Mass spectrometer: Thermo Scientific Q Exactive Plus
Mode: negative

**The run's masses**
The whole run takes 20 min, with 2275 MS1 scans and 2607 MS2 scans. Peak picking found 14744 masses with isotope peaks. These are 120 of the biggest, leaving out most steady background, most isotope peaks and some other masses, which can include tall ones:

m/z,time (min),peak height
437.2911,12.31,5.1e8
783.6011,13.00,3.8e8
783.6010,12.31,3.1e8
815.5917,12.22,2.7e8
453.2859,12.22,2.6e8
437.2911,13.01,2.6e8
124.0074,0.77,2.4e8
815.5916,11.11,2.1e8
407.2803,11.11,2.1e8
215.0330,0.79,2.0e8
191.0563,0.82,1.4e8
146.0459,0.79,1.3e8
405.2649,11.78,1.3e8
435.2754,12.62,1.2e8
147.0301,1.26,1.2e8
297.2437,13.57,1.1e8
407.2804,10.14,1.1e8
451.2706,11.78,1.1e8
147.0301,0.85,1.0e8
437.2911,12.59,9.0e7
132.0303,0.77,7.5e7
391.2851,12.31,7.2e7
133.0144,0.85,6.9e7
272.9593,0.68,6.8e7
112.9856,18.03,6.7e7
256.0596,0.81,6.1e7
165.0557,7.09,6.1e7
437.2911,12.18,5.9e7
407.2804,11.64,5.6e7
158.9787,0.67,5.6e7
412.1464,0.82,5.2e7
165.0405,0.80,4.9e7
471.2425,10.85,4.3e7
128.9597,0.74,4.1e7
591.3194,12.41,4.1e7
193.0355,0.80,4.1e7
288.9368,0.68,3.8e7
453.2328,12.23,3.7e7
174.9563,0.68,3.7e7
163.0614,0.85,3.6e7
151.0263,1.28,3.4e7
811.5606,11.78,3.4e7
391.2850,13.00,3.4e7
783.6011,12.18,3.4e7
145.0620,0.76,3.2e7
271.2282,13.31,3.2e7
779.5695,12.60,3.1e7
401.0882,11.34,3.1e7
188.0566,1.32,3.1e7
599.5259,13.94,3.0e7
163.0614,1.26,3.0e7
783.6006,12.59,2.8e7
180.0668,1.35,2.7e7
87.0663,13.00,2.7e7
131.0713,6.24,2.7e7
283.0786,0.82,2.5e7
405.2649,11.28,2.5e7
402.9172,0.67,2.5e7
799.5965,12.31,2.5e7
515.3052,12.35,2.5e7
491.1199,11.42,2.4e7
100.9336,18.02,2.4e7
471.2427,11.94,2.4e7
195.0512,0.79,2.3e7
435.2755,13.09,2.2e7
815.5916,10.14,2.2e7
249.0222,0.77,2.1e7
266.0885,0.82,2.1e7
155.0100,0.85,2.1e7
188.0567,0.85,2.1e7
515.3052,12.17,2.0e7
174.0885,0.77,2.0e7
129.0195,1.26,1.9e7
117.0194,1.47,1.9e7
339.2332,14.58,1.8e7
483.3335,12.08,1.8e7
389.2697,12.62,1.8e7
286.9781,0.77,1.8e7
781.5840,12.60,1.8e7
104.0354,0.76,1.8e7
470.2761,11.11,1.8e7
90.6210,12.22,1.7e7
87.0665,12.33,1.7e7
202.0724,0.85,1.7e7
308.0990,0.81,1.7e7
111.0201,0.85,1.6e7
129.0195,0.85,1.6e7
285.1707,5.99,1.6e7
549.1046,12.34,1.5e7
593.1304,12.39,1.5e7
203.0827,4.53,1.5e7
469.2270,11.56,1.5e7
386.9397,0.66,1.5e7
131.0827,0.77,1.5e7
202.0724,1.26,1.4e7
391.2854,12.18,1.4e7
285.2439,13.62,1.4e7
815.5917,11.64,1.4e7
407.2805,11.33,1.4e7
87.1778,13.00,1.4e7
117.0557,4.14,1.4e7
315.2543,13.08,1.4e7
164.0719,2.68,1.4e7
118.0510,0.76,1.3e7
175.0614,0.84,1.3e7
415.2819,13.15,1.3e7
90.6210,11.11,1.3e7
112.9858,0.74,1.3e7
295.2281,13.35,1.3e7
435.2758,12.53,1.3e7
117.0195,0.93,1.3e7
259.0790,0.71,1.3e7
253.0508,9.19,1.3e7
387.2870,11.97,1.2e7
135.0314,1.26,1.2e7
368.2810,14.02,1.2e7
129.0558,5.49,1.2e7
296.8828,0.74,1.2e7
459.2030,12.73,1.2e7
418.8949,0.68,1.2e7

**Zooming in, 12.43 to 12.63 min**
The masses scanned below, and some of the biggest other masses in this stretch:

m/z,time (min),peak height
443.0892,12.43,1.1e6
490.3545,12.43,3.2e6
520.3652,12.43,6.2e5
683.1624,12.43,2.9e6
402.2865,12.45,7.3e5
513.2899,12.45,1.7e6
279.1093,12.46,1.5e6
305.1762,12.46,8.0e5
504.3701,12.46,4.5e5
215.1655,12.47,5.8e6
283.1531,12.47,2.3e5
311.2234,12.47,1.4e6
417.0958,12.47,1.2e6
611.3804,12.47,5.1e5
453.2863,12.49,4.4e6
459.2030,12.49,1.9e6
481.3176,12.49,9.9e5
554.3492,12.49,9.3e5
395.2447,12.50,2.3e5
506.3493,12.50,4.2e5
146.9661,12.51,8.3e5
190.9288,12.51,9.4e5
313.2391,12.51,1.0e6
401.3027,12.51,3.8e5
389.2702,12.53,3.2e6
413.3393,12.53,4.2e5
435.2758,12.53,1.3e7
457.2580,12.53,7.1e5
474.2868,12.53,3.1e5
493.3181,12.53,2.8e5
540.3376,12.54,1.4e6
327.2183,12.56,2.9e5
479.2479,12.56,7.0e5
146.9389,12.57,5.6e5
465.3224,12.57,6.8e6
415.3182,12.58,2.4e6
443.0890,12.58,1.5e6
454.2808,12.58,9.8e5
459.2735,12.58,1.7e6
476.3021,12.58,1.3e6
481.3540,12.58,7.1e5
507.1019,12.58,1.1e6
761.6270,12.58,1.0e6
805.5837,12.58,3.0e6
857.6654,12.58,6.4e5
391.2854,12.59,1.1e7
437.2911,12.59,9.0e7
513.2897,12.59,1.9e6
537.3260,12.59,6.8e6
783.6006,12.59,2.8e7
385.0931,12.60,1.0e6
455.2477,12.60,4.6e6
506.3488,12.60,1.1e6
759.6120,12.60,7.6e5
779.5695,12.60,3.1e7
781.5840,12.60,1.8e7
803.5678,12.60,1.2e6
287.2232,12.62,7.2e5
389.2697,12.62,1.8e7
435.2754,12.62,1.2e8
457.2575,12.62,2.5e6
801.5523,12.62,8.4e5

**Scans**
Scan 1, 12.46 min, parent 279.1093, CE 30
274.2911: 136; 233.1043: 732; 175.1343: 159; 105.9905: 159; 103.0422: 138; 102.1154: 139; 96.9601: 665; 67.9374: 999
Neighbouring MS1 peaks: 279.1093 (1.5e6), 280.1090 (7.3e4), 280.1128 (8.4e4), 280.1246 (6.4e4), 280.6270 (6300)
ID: Precursor loses CH2O2 to 233.1043. Best ion formula, uncertain: C11H19O8-. A better scan would help confirm this. Some main peaks are unassigned, so the spectrum may be mixed.

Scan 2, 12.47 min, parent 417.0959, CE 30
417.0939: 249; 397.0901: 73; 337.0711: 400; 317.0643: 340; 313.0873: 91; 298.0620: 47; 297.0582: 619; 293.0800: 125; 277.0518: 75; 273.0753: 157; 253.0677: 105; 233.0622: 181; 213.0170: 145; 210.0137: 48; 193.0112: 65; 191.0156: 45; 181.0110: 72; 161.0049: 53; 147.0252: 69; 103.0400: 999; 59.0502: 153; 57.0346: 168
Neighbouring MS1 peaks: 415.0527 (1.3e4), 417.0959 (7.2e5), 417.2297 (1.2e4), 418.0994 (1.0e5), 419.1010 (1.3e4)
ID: No annotation.

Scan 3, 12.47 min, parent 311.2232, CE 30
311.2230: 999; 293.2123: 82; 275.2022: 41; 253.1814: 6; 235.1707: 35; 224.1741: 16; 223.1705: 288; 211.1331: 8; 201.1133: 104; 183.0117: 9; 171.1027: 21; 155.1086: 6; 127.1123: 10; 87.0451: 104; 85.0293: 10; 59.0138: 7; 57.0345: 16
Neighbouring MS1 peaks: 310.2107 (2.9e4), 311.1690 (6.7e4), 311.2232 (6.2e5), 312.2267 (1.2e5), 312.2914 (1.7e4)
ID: Ion formula C18H31O4-; adduct and structure open. Class: Fatty Acyls.

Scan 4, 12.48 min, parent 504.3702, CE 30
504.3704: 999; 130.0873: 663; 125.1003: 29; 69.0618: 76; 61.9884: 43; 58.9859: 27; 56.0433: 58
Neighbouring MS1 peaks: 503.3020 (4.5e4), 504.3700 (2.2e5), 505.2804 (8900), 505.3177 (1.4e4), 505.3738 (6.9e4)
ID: Likely formula C30H51NO5 ([M-H]-, ion C30H50NO5-). Class: Steroids and steroid derivatives.
Possible structures for C30H51NO5 [M-H]- (probability): CC(CCC(=O)NCCCCCC(=O)O)C1CCC2C3C(O)CC4CC(O)CCC4(C)C3CCC12C, p=0.13 | Ile-CDCA, CCC(C)C(NC(=O)CCC(C)C1CCC2C3C(O)CC4CC(O)CCC4(C)C3CCC12C)C(=O)O, p=0.07 | leucinodeoxycholic acid, CC(C)CC(NC(=O)CCC(C)C1CCC2C3CCC4CC(O)CCC4(C)C3CC(O)C12C)C(=O)O, p=0.05 | Leucine conjugated chenodeoxycholic acid, CC(C)CC(NC(=O)CCC(C)C1CCC2C3C(O)CC4CC(O)CCC4(C)C3CCC12C)C(=O)O, p=0.04 | CC(C)CC(NC(=O)CCC(C)C1CCC2C3CC(O)C4CC(O)CCC4(C)C3CCC12C)C(=O)O (in silico), p=0.03 | not listed, p=0.68

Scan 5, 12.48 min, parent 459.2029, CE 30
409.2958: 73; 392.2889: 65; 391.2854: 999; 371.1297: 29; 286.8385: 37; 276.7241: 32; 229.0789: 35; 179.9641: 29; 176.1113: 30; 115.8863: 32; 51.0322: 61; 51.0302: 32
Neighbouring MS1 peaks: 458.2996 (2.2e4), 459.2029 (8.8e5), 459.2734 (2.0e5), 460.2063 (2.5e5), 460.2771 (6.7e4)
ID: Best ion formula, uncertain: C25H31O8-.

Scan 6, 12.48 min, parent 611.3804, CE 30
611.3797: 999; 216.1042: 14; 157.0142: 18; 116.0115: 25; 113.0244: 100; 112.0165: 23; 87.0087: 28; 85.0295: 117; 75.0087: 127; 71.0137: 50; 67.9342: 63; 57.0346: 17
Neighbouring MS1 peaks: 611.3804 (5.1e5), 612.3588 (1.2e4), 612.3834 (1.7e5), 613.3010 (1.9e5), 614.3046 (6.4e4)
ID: Best ion formula, uncertain: C33H55O10-.
Possible structures for C33H56O10 [M-H]- (probability): cholestane-3,7,12,25-tetrol-3-glucuronide, CC(CCCC(C)(C)O)C1CCC2C3C(O)CC4CC(OC5OC(C(=O)O)C(O)C(O)C5O)CCC4(C)C3CC(O)C12C, p=0.14 | CC(C)C(CCC(C)C1CC(O)C2C3CC(O)C4CC(O)CCC4(C)C3CCC12C)OC1OC(C(=O)O)C(O)C(O)C1O (in silico), p=0.06 | not listed, p=0.80

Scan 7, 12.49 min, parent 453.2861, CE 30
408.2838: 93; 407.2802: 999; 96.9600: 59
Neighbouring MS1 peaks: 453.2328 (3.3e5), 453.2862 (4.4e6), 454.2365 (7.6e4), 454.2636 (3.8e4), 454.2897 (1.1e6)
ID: Ion formula C25H41O7-; adduct and structure open.

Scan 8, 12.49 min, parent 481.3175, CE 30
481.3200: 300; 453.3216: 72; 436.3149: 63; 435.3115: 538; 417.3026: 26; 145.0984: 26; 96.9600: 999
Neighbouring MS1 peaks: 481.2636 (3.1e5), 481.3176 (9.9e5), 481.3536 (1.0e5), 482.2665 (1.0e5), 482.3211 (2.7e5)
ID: Precursor loses CH2O2 to 435.3115. Ion formula C27H45O7-; adduct and structure open.

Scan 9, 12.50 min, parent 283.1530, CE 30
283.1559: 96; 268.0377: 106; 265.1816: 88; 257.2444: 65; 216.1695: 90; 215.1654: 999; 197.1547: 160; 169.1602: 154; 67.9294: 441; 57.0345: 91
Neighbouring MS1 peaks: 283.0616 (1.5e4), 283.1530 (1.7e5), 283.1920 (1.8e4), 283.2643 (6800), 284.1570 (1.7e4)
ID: No annotation.

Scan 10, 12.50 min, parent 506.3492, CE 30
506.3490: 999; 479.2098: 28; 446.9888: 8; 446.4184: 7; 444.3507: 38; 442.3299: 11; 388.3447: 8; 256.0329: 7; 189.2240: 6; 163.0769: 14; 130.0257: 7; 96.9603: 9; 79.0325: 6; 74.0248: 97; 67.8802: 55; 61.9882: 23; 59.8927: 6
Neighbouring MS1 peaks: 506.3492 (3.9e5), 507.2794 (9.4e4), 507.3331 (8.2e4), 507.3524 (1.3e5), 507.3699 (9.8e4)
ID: Best ion formula, uncertain: C29H48NO6-.

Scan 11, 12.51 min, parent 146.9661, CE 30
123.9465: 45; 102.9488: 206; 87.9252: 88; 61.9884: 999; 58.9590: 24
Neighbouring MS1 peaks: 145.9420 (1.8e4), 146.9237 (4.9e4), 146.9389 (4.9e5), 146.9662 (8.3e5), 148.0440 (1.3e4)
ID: Reads as inorganic or metal-containing ion. A better scan would help confirm this.

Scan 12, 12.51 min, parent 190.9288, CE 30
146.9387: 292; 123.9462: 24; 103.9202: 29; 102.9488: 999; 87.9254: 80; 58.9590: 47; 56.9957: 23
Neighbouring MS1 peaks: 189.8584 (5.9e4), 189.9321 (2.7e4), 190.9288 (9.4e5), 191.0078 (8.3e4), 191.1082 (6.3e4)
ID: Reads as inorganic or metal-containing ion.

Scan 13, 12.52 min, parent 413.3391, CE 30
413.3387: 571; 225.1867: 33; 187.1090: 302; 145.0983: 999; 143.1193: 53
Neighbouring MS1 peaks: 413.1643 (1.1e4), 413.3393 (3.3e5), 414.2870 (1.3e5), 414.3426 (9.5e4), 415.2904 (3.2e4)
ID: Likely CCCCCCCCCCCCCCC(O)CC(=O)NC(CCCCN)C(=O)O or a close isomer (C23H46N2O4, [M-H]-).

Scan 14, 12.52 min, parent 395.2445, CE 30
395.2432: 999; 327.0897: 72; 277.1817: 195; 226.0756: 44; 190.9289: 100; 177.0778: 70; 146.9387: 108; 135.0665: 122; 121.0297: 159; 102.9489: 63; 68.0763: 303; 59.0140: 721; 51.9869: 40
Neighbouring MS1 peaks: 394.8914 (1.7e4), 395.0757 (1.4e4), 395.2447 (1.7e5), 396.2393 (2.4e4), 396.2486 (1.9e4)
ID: Ion formula C22H35O6-; adduct and structure open.

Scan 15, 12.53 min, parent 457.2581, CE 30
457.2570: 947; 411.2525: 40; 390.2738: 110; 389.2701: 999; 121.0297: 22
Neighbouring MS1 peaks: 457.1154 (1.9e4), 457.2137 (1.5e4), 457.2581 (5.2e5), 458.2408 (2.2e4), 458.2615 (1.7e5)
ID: Best ion formula, uncertain: C25H38NaO6-. Another ion of the same compound would help confirm this.

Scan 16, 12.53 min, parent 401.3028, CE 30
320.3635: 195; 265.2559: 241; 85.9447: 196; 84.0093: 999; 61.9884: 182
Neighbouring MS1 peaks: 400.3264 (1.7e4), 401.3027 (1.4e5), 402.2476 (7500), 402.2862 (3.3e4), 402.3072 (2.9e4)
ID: Best ion formula, uncertain: C21H41N2O5-. Another ion of the same compound would help confirm this.

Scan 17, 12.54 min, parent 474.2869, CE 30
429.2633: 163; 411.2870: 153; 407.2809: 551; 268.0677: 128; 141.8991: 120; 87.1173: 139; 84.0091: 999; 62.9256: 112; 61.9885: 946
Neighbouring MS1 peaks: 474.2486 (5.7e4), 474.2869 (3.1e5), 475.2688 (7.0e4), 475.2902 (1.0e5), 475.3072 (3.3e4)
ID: Best ion formula, uncertain: C27H40NO6-. A better scan would help confirm this.

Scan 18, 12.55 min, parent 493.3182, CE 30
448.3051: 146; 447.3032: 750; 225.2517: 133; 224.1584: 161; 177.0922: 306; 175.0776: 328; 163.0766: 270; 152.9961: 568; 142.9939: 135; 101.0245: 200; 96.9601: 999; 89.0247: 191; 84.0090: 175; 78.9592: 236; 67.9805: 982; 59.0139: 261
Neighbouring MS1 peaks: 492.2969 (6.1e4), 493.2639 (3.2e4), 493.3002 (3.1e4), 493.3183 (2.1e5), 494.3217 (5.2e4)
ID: Best ion formula, uncertain: C28H45O7-. A better scan would help confirm this. Some main peaks are unassigned, so the spectrum may be mixed.

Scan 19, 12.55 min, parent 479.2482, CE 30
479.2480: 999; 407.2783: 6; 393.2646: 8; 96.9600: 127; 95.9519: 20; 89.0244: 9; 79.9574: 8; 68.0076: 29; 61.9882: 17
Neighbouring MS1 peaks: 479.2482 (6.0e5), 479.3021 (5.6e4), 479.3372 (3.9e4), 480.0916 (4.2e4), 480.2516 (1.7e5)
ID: Best ion formula, uncertain: C26H39O6S-.

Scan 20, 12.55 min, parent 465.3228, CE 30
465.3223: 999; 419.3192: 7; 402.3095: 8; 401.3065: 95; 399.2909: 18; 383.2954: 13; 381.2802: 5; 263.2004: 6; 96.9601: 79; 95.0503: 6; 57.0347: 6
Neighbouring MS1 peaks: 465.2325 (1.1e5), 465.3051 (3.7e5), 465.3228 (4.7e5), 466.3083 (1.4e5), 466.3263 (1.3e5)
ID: Precursor loses CH2O2 + H2O to 401.3065. Best ion formula, uncertain: C27H45O6-. The spectrum may be mixed.

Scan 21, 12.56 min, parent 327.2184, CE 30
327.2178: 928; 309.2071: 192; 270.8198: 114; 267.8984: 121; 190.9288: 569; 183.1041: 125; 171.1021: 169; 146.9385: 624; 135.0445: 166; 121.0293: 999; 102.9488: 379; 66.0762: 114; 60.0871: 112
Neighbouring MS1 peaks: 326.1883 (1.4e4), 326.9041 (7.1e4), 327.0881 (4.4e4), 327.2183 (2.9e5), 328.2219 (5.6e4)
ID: Precursor loses H2O to 309.2071. Best ion formula, uncertain: C18H31O5-.

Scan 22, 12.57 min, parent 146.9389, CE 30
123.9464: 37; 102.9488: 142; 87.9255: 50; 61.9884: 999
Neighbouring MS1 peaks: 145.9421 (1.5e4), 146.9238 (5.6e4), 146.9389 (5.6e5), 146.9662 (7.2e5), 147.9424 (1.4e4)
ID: Reads as inorganic or metal-containing ion. A better scan would help confirm this. The spectrum may be mixed.

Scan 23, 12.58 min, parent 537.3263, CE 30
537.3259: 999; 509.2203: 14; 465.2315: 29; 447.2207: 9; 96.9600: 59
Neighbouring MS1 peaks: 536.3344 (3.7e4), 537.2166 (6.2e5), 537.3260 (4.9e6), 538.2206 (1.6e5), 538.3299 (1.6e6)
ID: Ion formula C30H49O6S-; adduct and structure open.

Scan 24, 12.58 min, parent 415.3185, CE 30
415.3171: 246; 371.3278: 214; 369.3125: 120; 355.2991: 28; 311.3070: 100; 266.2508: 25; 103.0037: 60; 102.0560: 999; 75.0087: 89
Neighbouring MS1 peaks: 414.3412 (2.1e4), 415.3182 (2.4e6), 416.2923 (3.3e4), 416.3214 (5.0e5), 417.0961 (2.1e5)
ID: Precursor loses CO2 to 371.3278, CH2O2 to 369.3125. Tentative formulas, best first: C22H43N2O5- 0.85.

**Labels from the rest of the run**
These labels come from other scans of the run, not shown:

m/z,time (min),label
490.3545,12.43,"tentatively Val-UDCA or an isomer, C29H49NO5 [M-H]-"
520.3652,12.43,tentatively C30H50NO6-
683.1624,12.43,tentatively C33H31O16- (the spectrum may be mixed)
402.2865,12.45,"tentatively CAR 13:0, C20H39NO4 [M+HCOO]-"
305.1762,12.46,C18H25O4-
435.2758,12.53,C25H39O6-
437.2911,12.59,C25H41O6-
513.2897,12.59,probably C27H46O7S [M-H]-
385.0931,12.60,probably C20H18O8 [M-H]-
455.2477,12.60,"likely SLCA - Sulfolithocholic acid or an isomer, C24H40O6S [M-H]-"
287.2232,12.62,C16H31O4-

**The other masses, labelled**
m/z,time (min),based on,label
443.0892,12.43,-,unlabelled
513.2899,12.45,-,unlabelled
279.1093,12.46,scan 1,tentatively C11H19O8- (the spectrum may be mixed)
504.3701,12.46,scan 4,probably C30H51NO5 [M-H]-
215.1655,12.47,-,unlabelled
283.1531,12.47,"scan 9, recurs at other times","unlabelled (perhaps background, or a peak's tail)"
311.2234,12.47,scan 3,C18H31O4-
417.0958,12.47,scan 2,unlabelled
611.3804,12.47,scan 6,tentatively C33H55O10-
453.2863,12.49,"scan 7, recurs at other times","C25H41O7- (perhaps background, or a peak's tail)"
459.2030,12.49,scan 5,tentatively C25H31O8-
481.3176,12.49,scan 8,probably C27H45O7-
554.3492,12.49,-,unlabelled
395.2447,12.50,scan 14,C22H35O6-
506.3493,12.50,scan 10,tentatively C29H48NO6-
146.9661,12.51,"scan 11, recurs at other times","probably an inorganic or metal-containing ion (perhaps background, or a peak's tail)"
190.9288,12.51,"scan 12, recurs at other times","probably an inorganic or metal-containing ion (perhaps background, or a peak's tail)"
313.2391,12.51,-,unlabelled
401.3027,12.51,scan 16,tentatively C21H41N2O5-
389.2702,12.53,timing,probably [M-H]- of the molecule that gives 435.2758 (C24H38O4)
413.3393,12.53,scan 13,"likely CCCCCCCCCCCCCCC(O)CC(=O)NC(CCCCN)C(=O)O or an isomer, C23H46N2O4 [M-H]-"
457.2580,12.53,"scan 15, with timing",probably [M-H+HCOONa]- of the molecule that gives 435.2758 (C24H38O4)
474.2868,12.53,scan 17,tentatively C27H40NO6-
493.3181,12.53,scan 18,tentatively C28H45O7- (the spectrum may be mixed)
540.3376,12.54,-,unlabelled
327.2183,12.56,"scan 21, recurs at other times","tentatively C18H31O5- (perhaps background, or a peak's tail)"
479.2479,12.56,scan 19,tentatively C26H39O6S-
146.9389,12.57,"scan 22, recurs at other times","probably an inorganic or metal-containing ion (perhaps background, or a peak's tail)"
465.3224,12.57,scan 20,tentatively C27H45O6- (the spectrum may be mixed)
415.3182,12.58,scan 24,unlabelled
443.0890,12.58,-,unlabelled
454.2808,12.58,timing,probably [M+NO3]- of the molecule that gives 437.2911 (C24H40O4)
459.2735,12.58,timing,probably [M-H+HCOONa]- of the molecule that gives 437.2911 (C24H40O4)
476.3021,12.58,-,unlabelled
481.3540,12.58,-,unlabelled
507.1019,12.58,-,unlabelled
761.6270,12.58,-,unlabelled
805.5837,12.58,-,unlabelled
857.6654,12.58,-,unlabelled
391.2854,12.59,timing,probably [M-H]- of the molecule that gives 437.2911 (C24H40O4)
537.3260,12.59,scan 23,C30H49O6S-
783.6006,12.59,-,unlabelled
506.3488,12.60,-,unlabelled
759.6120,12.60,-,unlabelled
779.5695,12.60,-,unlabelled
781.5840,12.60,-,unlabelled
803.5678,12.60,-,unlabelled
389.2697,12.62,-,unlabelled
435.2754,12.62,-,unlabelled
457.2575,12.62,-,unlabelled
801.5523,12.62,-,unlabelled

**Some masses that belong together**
- At 12.53 min, 3 masses probably come from one molecule, C24H38O4: 435.2758 [M+HCOO]-, 389.2702 [M-H]- and 457.2580 [M-H+HCOONa]-.
- At 12.59 min, 4 masses probably come from one molecule, C24H40O4: 437.2911 [M+HCOO]-, 391.2854 [M-H]-, 454.2808 [M+NO3]- and 459.2735 [M-H+HCOONa]-.